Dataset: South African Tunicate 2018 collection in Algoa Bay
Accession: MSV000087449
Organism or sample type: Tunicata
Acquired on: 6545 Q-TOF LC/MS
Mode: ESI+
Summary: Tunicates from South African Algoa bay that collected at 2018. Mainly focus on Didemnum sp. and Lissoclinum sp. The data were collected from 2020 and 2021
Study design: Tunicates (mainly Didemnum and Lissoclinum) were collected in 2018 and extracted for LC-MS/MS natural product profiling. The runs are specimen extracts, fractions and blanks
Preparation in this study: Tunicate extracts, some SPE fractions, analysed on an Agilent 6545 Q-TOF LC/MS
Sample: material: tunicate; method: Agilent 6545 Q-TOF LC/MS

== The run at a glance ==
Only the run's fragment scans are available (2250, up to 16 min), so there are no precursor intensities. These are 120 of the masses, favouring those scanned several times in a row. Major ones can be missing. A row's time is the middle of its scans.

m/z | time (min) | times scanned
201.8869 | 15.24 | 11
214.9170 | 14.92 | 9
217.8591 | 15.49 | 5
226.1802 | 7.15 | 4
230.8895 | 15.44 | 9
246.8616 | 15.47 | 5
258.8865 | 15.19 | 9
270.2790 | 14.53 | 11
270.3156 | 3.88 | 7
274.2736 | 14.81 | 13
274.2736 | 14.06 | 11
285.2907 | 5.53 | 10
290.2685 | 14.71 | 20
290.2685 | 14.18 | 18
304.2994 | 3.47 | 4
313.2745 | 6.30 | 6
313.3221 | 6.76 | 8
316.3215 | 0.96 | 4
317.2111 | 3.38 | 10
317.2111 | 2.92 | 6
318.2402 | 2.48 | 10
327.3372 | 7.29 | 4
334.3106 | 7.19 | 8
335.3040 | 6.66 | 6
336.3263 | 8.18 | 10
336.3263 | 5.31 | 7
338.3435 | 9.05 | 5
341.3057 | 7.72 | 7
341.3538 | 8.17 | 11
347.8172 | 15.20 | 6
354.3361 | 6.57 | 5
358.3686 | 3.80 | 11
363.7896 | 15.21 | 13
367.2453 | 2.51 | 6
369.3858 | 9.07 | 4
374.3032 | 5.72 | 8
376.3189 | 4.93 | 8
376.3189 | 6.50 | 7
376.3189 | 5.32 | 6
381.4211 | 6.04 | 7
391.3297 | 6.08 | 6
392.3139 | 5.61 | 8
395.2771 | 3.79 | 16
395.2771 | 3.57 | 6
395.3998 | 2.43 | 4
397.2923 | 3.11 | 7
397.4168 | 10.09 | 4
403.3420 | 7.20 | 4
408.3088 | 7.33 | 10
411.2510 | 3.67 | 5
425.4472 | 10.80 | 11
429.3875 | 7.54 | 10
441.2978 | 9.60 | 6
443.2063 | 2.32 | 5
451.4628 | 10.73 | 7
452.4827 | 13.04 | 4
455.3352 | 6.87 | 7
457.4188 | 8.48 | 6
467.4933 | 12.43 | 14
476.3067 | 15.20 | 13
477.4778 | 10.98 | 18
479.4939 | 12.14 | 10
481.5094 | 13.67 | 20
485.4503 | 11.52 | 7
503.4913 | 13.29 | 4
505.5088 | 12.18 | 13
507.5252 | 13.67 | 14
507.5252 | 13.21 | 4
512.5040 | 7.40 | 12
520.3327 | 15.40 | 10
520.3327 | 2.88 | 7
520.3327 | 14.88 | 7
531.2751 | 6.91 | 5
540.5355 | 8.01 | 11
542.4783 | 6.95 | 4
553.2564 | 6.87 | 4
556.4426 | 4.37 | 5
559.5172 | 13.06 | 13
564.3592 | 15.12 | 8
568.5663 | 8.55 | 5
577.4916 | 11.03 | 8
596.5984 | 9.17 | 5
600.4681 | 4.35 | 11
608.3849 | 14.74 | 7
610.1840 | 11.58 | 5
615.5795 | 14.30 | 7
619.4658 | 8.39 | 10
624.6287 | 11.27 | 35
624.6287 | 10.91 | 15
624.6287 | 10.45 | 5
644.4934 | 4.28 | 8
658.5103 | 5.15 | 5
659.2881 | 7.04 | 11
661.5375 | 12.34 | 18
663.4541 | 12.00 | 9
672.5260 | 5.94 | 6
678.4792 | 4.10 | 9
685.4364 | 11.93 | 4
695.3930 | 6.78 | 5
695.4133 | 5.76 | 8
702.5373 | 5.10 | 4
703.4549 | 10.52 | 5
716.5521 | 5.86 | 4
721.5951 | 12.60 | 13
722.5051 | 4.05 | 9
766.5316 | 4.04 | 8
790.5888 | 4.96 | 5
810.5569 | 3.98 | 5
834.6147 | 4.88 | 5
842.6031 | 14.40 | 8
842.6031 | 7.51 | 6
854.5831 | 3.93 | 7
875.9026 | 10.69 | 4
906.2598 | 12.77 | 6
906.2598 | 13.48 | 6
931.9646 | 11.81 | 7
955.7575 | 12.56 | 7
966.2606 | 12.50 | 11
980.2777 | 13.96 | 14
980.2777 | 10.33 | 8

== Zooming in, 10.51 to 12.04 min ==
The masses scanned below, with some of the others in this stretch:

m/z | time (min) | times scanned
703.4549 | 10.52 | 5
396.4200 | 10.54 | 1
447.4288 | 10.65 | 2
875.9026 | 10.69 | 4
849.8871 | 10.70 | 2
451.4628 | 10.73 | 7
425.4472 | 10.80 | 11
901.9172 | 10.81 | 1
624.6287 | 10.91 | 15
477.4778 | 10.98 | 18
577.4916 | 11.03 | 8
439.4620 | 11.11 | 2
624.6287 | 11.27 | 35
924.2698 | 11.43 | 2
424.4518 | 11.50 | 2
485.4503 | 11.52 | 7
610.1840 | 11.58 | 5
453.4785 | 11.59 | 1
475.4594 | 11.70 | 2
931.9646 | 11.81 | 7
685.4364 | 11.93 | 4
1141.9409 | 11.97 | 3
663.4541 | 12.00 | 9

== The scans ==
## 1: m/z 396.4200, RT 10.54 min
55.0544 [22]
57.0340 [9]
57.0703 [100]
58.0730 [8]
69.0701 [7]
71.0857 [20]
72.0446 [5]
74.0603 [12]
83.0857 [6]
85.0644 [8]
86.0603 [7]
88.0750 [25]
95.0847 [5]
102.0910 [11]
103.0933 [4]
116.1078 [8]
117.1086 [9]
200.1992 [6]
C26H54NO+; most likely C26H53NO as [M+H]+. No structure assigned. Class: Fatty Acyls.
Assigned peaks: 55.0544 C4H7+; 57.0340 C3H5O+; 57.0703 C4H9+; 69.0701 C5H9+; 71.0857 C5H11+; 72.0446 C3H6NO+; 74.0603 C3H8NO+; 83.0857 C6H11+; 85.0644 C5H9O+; 86.0603 C4H8NO+; 88.0750 C4H10NO+; 95.0847 C7H11+; 102.0910 C5H12NO+; 116.1078 C6H14NO+

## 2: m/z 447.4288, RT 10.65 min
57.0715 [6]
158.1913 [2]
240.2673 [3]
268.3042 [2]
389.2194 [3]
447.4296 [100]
Tentative composition C27H56N2NaO+. Another ion of the same compound would help confirm this.

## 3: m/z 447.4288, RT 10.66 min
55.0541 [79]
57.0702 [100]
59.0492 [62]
Tentative composition C27H56N2NaO+. Another ion of the same compound would help confirm this.
Assigned peaks: 55.0541 C4H7+; 57.0702 C4H9+; 59.0492 C3H7O+

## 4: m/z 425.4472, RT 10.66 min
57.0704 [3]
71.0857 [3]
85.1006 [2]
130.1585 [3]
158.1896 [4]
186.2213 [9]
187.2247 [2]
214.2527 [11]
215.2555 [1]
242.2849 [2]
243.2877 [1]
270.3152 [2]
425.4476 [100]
Likely 1-dodecyl-3-tetradecylurea, CCCCCCCCCCCCCCNC(=O)NCCCCCCCCCCCC or a close isomer (C27H56N2O, [M+H]+). Class: Organic carbonic acids and derivatives.
Assigned peaks: 57.0704 C4H9+; 71.0857 C5H11+; 85.1006 C6H13+; 130.1585 C8H20N+; 158.1896 C10H24N+; 186.2213 C12H28N+; 214.2527 C14H32N+; 242.2849 C16H36N+; 270.3152 C18H40N+; 425.4476 precursor

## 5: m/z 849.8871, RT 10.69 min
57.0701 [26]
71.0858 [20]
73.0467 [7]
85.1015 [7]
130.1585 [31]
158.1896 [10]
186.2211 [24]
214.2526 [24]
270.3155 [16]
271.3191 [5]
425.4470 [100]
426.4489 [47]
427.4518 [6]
Tentatively 1-dodecyl-3-tetradecylurea, CCCCCCCCCCCCCCNC(=O)NCCCCCCCCCCCC or a related isomer (C27H56N2O, [2M+H]+). Another ion of the same compound would help confirm this.
Assigned peaks: 57.0701 C4H9+; 71.0858 C5H11+; 85.1015 C6H13+; 130.1585 C8H20N+; 158.1896 C10H24N+; 186.2211 C12H28N+; 214.2526 C14H32N+; 270.3155 C18H40N+; 425.4470 C27H57N2O+

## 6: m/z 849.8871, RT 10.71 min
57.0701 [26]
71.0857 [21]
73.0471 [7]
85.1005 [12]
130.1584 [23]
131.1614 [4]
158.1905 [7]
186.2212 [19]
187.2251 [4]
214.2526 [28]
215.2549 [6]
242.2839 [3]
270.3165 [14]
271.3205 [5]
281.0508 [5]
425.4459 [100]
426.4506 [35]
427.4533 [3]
Tentatively 1-dodecyl-3-tetradecylurea, CCCCCCCCCCCCCCNC(=O)NCCCCCCCCCCCC or a related isomer (C27H56N2O, [2M+H]+). Another ion of the same compound would help confirm this.
Assigned peaks: 57.0701 C4H9+; 71.0857 C5H11+; 85.1005 C6H13+; 130.1584 C8H20N+; 158.1905 C10H24N+; 186.2212 C12H28N+; 214.2526 C14H32N+; 270.3165 C18H40N+; 425.4459 C27H57N2O+

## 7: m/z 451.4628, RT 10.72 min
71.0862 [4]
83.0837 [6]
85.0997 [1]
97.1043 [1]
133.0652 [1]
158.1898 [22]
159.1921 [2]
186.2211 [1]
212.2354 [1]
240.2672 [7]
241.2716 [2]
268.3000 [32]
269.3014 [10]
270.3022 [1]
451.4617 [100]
C29H59N2O+; most likely C29H58N2O as [M+H]+. No structure assigned. A better scan would help confirm this.
Assigned peaks: 71.0862 C5H11+; 158.1898 C10H24N+; 268.3000 C18H38N+; 451.4617 precursor
Possible structures for C29H58N2O [M+H]+ (probability): CCCCCCCCC=CCCCCCCCCNC(=O)NCCCCCCCCCC (in silico): 18%; none of these: 82%

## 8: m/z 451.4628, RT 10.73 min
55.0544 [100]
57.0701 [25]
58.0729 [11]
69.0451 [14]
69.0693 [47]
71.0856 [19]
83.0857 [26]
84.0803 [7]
The ion is C29H59N2O+.
Assigned peaks: 55.0544 C4H7+; 57.0701 C4H9+; 69.0451 C3H5N2+; 69.0693 C5H9+; 71.0856 C5H11+; 83.0857 C6H11+; 84.0803 C5H10N+

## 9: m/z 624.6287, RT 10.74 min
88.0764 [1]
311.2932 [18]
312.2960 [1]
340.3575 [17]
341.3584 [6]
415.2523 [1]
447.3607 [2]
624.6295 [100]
Tentatively 2-[2-hydroxyethyl(octadecyl)amino]ethyl octadecanoate, CCCCCCCCCCCCCCCCCCN(CCO)CCOC(=O)CCCCCCCCCCCCCCCCC or a related isomer (C40H81NO3, [M+H]+). Class: Fatty Acyls.
Assigned peaks: 88.0764 C4H10NO+; 311.2932 C20H39O2+; 340.3575 C22H46NO+; 624.6295 precursor

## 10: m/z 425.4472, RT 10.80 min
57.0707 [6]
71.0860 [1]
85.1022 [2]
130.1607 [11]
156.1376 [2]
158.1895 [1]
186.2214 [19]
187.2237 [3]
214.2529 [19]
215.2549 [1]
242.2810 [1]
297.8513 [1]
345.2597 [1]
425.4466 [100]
C27H57N2O+; most likely C27H56N2O as [M+H]+. No structure assigned. Class: Organic carbonic acids and derivatives.
Assigned peaks: 57.0707 C4H9+; 85.1022 C6H13+; 156.1376 C9H18NO+; 158.1895 C10H24N+; 186.2214 C12H28N+; 214.2529 C14H32N+; 425.4466 precursor
Possible structures for C27H56N2O [M+H]+ (probability): 1-dodecyl-3-tetradecylurea, CCCCCCCCCCCCCCNC(=O)NCCCCCCCCCCCC: 13%; 1-octadecyl-3-octylurea, CCCCCCCCCCCCCCCCCCNC(=O)NCCCCCCCC: 7%; none of these: 80%

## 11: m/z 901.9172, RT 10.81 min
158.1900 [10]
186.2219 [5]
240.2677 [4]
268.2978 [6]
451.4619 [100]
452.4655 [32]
Elutes with scan 7, and together they fit one molecule, C29H58N2O, as [M+H]+ there and [2M+H]+ here. So this ion is probably C58H117N4O2+.
Assigned peaks: 158.1900 C10H24N+; 186.2219 C12H28N+; 451.4619 C29H59N2O+

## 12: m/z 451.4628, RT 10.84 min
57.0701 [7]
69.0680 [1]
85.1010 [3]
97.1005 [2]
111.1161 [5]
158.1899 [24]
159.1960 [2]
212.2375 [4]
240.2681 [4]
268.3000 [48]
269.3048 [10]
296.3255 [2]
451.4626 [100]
C29H59N2O+; most likely C29H58N2O as [M+H]+. No structure assigned.
Assigned peaks: 57.0701 C4H9+; 85.1010 C6H13+; 111.1161 C8H15+; 158.1899 C10H24N+; 212.2375 C14H30N+; 240.2681 C16H34N+; 268.3000 C18H38N+; 451.4626 precursor
Possible structures for C29H58N2O [M+H]+ (probability): CCCCCCCCC=CCCCCCCCCNC(=O)NCCCCCCCCCC (in silico): 22%; none of these: 78%

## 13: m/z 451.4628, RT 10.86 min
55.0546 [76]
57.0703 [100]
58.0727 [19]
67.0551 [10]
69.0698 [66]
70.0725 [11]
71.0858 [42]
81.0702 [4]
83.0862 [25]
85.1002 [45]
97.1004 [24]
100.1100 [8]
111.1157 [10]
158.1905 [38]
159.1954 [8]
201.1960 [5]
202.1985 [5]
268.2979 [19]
C29H59N2O+; most likely C29H58N2O as [M+H]+. No structure assigned.
Assigned peaks: 55.0546 C4H7+; 57.0703 C4H9+; 67.0551 C5H7+; 69.0698 C5H9+; 71.0858 C5H11+; 81.0702 C6H9+; 83.0862 C6H11+; 97.1004 C7H13+; 158.1905 C10H24N+; 201.1960 C11H25N2O+
Possible structures for C29H58N2O [M+H]+ (probability): CCCCCCCCC=CCCCCCCCCNC(=O)NCCCCCCCCCC (in silico): 20%; none of these: 80%

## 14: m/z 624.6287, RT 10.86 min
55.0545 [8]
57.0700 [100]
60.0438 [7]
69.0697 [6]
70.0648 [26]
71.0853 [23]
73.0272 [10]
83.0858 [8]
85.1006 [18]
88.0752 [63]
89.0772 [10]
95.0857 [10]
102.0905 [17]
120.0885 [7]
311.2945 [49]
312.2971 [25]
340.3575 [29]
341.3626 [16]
The ion is C40H82NO3+. Class: Fatty Acyls.
Assigned peaks: 55.0545 C4H7+; 57.0700 C4H9+; 60.0438 C2H6NO+; 69.0697 C5H9+; 70.0648 C4H8N+; 71.0853 C5H11+; 83.0858 C6H11+; 85.1006 C6H13+; 88.0752 C4H10NO+; 95.0857 C7H11+; 102.0905 C5H12NO+; 311.2945 C20H39O2+; 340.3575 C22H46NO+
Possible structures for C40H81NO3 [M+H]+ (probability): 2-[2-hydroxyethyl(octadecyl)amino]ethyl octadecanoate, CCCCCCCCCCCCCCCCCCN(CCO)CCOC(=O)CCCCCCCCCCCCCCCCC: 48%; none of these: 52%

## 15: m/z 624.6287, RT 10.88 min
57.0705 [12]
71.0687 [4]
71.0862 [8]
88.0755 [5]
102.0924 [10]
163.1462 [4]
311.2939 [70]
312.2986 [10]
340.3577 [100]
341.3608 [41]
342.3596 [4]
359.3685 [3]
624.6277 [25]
Tentatively 2-[2-hydroxyethyl(octadecyl)amino]ethyl octadecanoate, CCCCCCCCCCCCCCCCCCN(CCO)CCOC(=O)CCCCCCCCCCCCCCCCC or a related isomer (C40H81NO3, [M+H]+). Class: Fatty Acyls.
Assigned peaks: 57.0705 C4H9+; 71.0862 C5H11+; 88.0755 C4H10NO+; 102.0924 C5H12NO+; 311.2939 C20H39O2+; 340.3577 C22H46NO+; 624.6277 precursor

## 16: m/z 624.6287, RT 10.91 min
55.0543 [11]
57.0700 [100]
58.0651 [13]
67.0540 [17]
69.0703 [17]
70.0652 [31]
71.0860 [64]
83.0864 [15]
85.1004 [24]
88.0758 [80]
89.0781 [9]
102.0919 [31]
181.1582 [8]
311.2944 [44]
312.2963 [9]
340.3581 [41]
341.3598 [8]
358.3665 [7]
The ion is C40H82NO3+. Class: Fatty Acyls.
Assigned peaks: 55.0543 C4H7+; 57.0700 C4H9+; 58.0651 C3H8N+; 67.0540 C5H7+; 69.0703 C5H9+; 70.0652 C4H8N+; 71.0860 C5H11+; 83.0864 C6H11+; 85.1004 C6H13+; 88.0758 C4H10NO+; 102.0919 C5H12NO+; 181.1582 C12H21O+; 311.2944 C20H39O2+; 340.3581 C22H46NO+; 358.3665 C22H48NO2+
Possible structures for C40H81NO3 [M+H]+ (probability): 2-[2-hydroxyethyl(octadecyl)amino]ethyl octadecanoate, CCCCCCCCCCCCCCCCCCN(CCO)CCOC(=O)CCCCCCCCCCCCCCCCC: 48%; none of these: 52%

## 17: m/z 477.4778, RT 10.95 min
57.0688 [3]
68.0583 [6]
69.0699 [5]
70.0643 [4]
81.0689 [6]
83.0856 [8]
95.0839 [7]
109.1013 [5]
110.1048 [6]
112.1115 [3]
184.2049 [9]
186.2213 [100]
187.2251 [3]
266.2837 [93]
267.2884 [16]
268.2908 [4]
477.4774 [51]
C31H61N2O+; most likely C31H60N2O as [M+H]+. No structure assigned.
Assigned peaks: 69.0699 C5H9+; 83.0856 C6H11+; 109.1013 C8H13+; 186.2213 C12H28N+; 266.2837 C18H36N+; 477.4774 precursor
Possible structures for C31H60N2O [M+H]+ (probability): CCCCCC=CCC=CCCCCCCCCNC(=O)NCCCCCCCCCCCC (in silico): 19%; none of these: 81%

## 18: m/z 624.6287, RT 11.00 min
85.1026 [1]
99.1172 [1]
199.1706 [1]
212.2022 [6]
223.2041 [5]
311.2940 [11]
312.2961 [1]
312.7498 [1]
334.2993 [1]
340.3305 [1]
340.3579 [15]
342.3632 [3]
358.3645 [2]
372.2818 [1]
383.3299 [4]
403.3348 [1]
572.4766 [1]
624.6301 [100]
The ion is C40H82NO3+.
Assigned peaks: 99.1172 C7H15+; 212.2022 C13H26NO+; 311.2940 C20H39O2+; 340.3579 C22H46NO+; 624.6301 precursor

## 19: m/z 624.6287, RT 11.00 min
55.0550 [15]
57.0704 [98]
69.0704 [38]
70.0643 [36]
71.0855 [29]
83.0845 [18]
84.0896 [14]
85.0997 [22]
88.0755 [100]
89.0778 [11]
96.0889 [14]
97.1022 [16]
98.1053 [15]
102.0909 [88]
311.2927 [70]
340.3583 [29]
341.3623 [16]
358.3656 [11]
The ion is C40H82NO3+. Class: Fatty Acyls.
Assigned peaks: 55.0550 C4H7+; 57.0704 C4H9+; 69.0704 C5H9+; 70.0643 C4H8N+; 71.0855 C5H11+; 88.0755 C4H10NO+; 97.1022 C7H13+; 102.0909 C5H12NO+; 340.3583 C22H46NO+
Possible structures for C40H81NO3 [M+H]+ (probability): 2-[2-hydroxyethyl(octadecyl)amino]ethyl octadecanoate, CCCCCCCCCCCCCCCCCCN(CCO)CCOC(=O)CCCCCCCCCCCCCCCCC: 48%; none of these: 52%

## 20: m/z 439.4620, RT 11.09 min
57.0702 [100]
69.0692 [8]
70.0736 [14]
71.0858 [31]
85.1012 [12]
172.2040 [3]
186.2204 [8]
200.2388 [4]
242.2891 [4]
C28H59N2O+; most likely C28H58N2O as [M+H]+. No structure assigned.
Assigned peaks: 57.0702 C4H9+; 69.0692 C5H9+; 71.0858 C5H11+; 85.1012 C6H13+
Possible structures for C28H58N2O [M+H]+ (probability): CCCCCCCCCCCCCCCNC(=O)NCCCCCCCCCCCC (in silico): 10%; CCCCCCCCCCCCCCCCNC(=O)NCCCCCCCCCCC (in silico): 5%; none of these: 85%

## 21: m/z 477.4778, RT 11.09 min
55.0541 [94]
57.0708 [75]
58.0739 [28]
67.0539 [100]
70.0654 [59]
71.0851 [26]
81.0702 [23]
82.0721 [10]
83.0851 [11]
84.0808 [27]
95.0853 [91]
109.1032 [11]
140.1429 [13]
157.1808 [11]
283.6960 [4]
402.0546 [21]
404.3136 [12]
Tentative composition C31H61N2O+.
Assigned peaks: 55.0541 C4H7+; 57.0708 C4H9+; 67.0539 C5H7+; 70.0654 C4H8N+; 71.0851 C5H11+; 81.0702 C6H9+; 83.0851 C6H11+; 84.0808 C5H10N+; 95.0853 C7H11+; 140.1429 C9H18N+
Possible structures for C31H60N2O [M+H]+ (probability): CCCCCC=CCC=CCCCCCCCCNC(=O)NCCCCCCCCCCCC (in silico): 18%; none of these: 82%

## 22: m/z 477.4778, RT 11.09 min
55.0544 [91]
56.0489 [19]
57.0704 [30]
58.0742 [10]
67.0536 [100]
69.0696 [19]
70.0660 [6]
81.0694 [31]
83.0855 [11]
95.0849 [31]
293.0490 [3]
Tentative composition C31H61N2O+.
Assigned peaks: 55.0544 C4H7+; 56.0489 C3H6N+; 57.0704 C4H9+; 67.0536 C5H7+; 69.0696 C5H9+; 70.0660 C4H8N+; 81.0694 C6H9+; 83.0855 C6H11+; 95.0849 C7H11+

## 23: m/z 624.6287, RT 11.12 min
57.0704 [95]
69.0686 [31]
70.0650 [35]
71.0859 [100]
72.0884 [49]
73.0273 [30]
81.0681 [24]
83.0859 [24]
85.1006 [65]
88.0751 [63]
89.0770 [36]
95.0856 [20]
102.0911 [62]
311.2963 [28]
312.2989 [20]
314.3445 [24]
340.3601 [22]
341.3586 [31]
The ion is C40H82NO3+. Class: Fatty Acyls.
Assigned peaks: 57.0704 C4H9+; 70.0650 C4H8N+; 71.0859 C5H11+; 83.0859 C6H11+; 85.1006 C6H13+; 88.0751 C4H10NO+; 95.0856 C7H11+; 102.0911 C5H12NO+; 311.2963 C20H39O2+
Possible structures for C40H81NO3 [M+H]+ (probability): 2-[2-hydroxyethyl(octadecyl)amino]ethyl octadecanoate, CCCCCCCCCCCCCCCCCCN(CCO)CCOC(=O)CCCCCCCCCCCCCCCCC: 48%; none of these: 52%

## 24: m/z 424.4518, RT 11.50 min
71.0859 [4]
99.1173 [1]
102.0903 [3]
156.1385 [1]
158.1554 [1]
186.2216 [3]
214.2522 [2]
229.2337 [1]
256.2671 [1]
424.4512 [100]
Tentatively N-dodecylhexadecanamide, CCCCCCCCCCCCCCCC(=O)NCCCCCCCCCCCC or a related isomer (C28H57NO, [M+H]+).
Assigned peaks: 71.0859 C5H11+; 99.1173 C7H15+; 156.1385 C9H18NO+; 186.2216 C12H28N+; 214.2522 C14H32N+; 424.4512 precursor

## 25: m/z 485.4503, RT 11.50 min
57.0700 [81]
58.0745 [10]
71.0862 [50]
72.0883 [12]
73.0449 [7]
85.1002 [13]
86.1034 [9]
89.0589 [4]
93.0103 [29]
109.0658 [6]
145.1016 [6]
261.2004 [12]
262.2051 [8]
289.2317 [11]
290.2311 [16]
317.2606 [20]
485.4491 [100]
Small ions: 145.1016 C11H13+, 109.0658 C7H9O+, 89.0589 C4H9O2+, 71.0862 C5H11+, 57.0700 C4H9+. No confident formula. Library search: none.

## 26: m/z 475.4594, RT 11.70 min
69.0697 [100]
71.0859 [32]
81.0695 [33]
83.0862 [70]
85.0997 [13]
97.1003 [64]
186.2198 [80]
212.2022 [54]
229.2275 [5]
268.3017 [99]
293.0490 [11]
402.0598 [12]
Tentative composition C29H60N2NaO+. Another ion of the same compound would help confirm this.
Assigned peaks: 69.0697 C5H9+; 71.0859 C5H11+; 81.0695 C6H9+; 83.0862 C6H11+; 212.2022 C13H26NO+; 229.2275 C13H29N2O+

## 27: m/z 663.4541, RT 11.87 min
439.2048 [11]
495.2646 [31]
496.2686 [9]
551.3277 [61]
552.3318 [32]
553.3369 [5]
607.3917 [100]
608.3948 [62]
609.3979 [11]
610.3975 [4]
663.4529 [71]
[M+H]+, C42H63O4P, CC(C)(C)c1ccc(OP(=O)(Oc2ccc(C(C)(C)C)cc2C(C)(C)C)Oc2ccc(C(C)(C)C)cc2C(C)(C)C)c(C(C)(C)C)c1, Tris(2,4-di-tert-butylphenyl)phosphate [level 2]. Belongs to Organic acids and derivatives / Organic phosphoric acids and derivatives.
Assigned peaks: 439.2048 C26H32O4P+; 495.2646 C30H40O4P+; 551.3277 C34H48O4P+; 607.3917 C38H56O4P+ (C4H8 lost); 663.4529 precursor

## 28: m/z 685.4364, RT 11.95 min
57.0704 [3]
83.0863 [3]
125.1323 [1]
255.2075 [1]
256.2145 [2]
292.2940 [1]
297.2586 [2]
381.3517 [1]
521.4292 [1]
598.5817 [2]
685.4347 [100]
Appears at about the same time as scan 27, and the two masses fit one molecule, C42H63O4P, as [M+H]+ there and [M+Na]+ here. [M+Na]+ of C42H63O4P, probably Tris(2,4-di-tert-butylphenyl)phosphate, CC(C)(C)c1ccc(OP(=O)(Oc2ccc(C(C)(C)C)cc2C(C)(C)C)Oc2ccc(C(C)(C)C)cc2C(C)(C)C)c(C(C)(C)C)c1. Class: Organic phosphoric acids and derivatives. Another ion of the same compound would help confirm this.
Assigned peaks: 57.0704 C4H9+ from *C(C)(C)C; 83.0863 C6H11+; 125.1323 C9H17+; 297.2586 C22H33+; 685.4347 precursor

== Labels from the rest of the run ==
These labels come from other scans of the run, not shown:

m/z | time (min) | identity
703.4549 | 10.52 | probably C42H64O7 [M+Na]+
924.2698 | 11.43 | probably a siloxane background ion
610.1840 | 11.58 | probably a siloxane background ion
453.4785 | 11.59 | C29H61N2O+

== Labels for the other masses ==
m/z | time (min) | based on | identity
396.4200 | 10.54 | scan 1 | probably C26H53NO [M+H]+
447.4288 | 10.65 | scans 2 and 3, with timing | probably [M+Na]+ of the molecule that gives 849.8871 (tentatively 1-dodecyl-3-tetradecylurea or an isomer), usually a lab contaminant
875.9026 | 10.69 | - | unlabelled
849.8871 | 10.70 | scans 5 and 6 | tentatively 1-dodecyl-3-tetradecylurea or an isomer, C27H56N2O [2M+H]+, usually a lab contaminant
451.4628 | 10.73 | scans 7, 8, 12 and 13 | probably C29H58N2O [M+H]+
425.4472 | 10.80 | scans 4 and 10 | likely 1-dodecyl-3-tetradecylurea or an isomer, C27H56N2O [M+H]+, usually a lab contaminant
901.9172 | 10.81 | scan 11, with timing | probably [2M+H]+ of the molecule that gives 451.4628 (C29H58N2O)
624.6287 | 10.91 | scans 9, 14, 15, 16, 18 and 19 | tentatively 2-[2-hydroxyethyl(octadecyl)amino]ethyl octadecanoate or an isomer, C40H81NO3 [M+H]+, usually a lab contaminant
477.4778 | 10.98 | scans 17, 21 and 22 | probably C31H60N2O [M+H]+
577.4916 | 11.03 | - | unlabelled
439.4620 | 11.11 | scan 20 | probably C28H58N2O [M+H]+
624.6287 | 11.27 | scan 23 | C40H82NO3+
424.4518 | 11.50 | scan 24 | tentatively N-dodecylhexadecanamide or an isomer, C28H57NO [M+H]+, usually a lab contaminant
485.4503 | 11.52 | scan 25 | unlabelled
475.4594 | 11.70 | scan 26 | tentatively C29H60N2NaO+
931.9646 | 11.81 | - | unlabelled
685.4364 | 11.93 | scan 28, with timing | probably [M+Na]+ of the molecule that gives 663.4541 (putatively Tris(2,4-di-tert-butylphenyl)phosphate), usually a lab contaminant
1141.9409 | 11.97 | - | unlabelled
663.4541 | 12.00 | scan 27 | putatively Tris(2,4-di-tert-butylphenyl)phosphate, C42H63O4P [M+H]+, usually a lab contaminant

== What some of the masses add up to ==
- At 10.70 min, 2 masses probably come from one molecule, tentatively 1-dodecyl-3-tetradecylurea or an isomer (C27H56N2O), usually a lab contaminant: 849.8871 [2M+H]+ and 447.4288 [M+Na]+.
- At 10.73 min, 2 masses probably come from one molecule, C29H58N2O: 451.4628 [M+H]+ and 901.9172 [2M+H]+.
- At 12.00 min, 2 masses probably come from one molecule, putatively Tris(2,4-di-tert-butylphenyl)phosphate (C42H63O4P), usually a lab contaminant: 663.4541 [M+H]+ and 685.4364 [M+Na]+.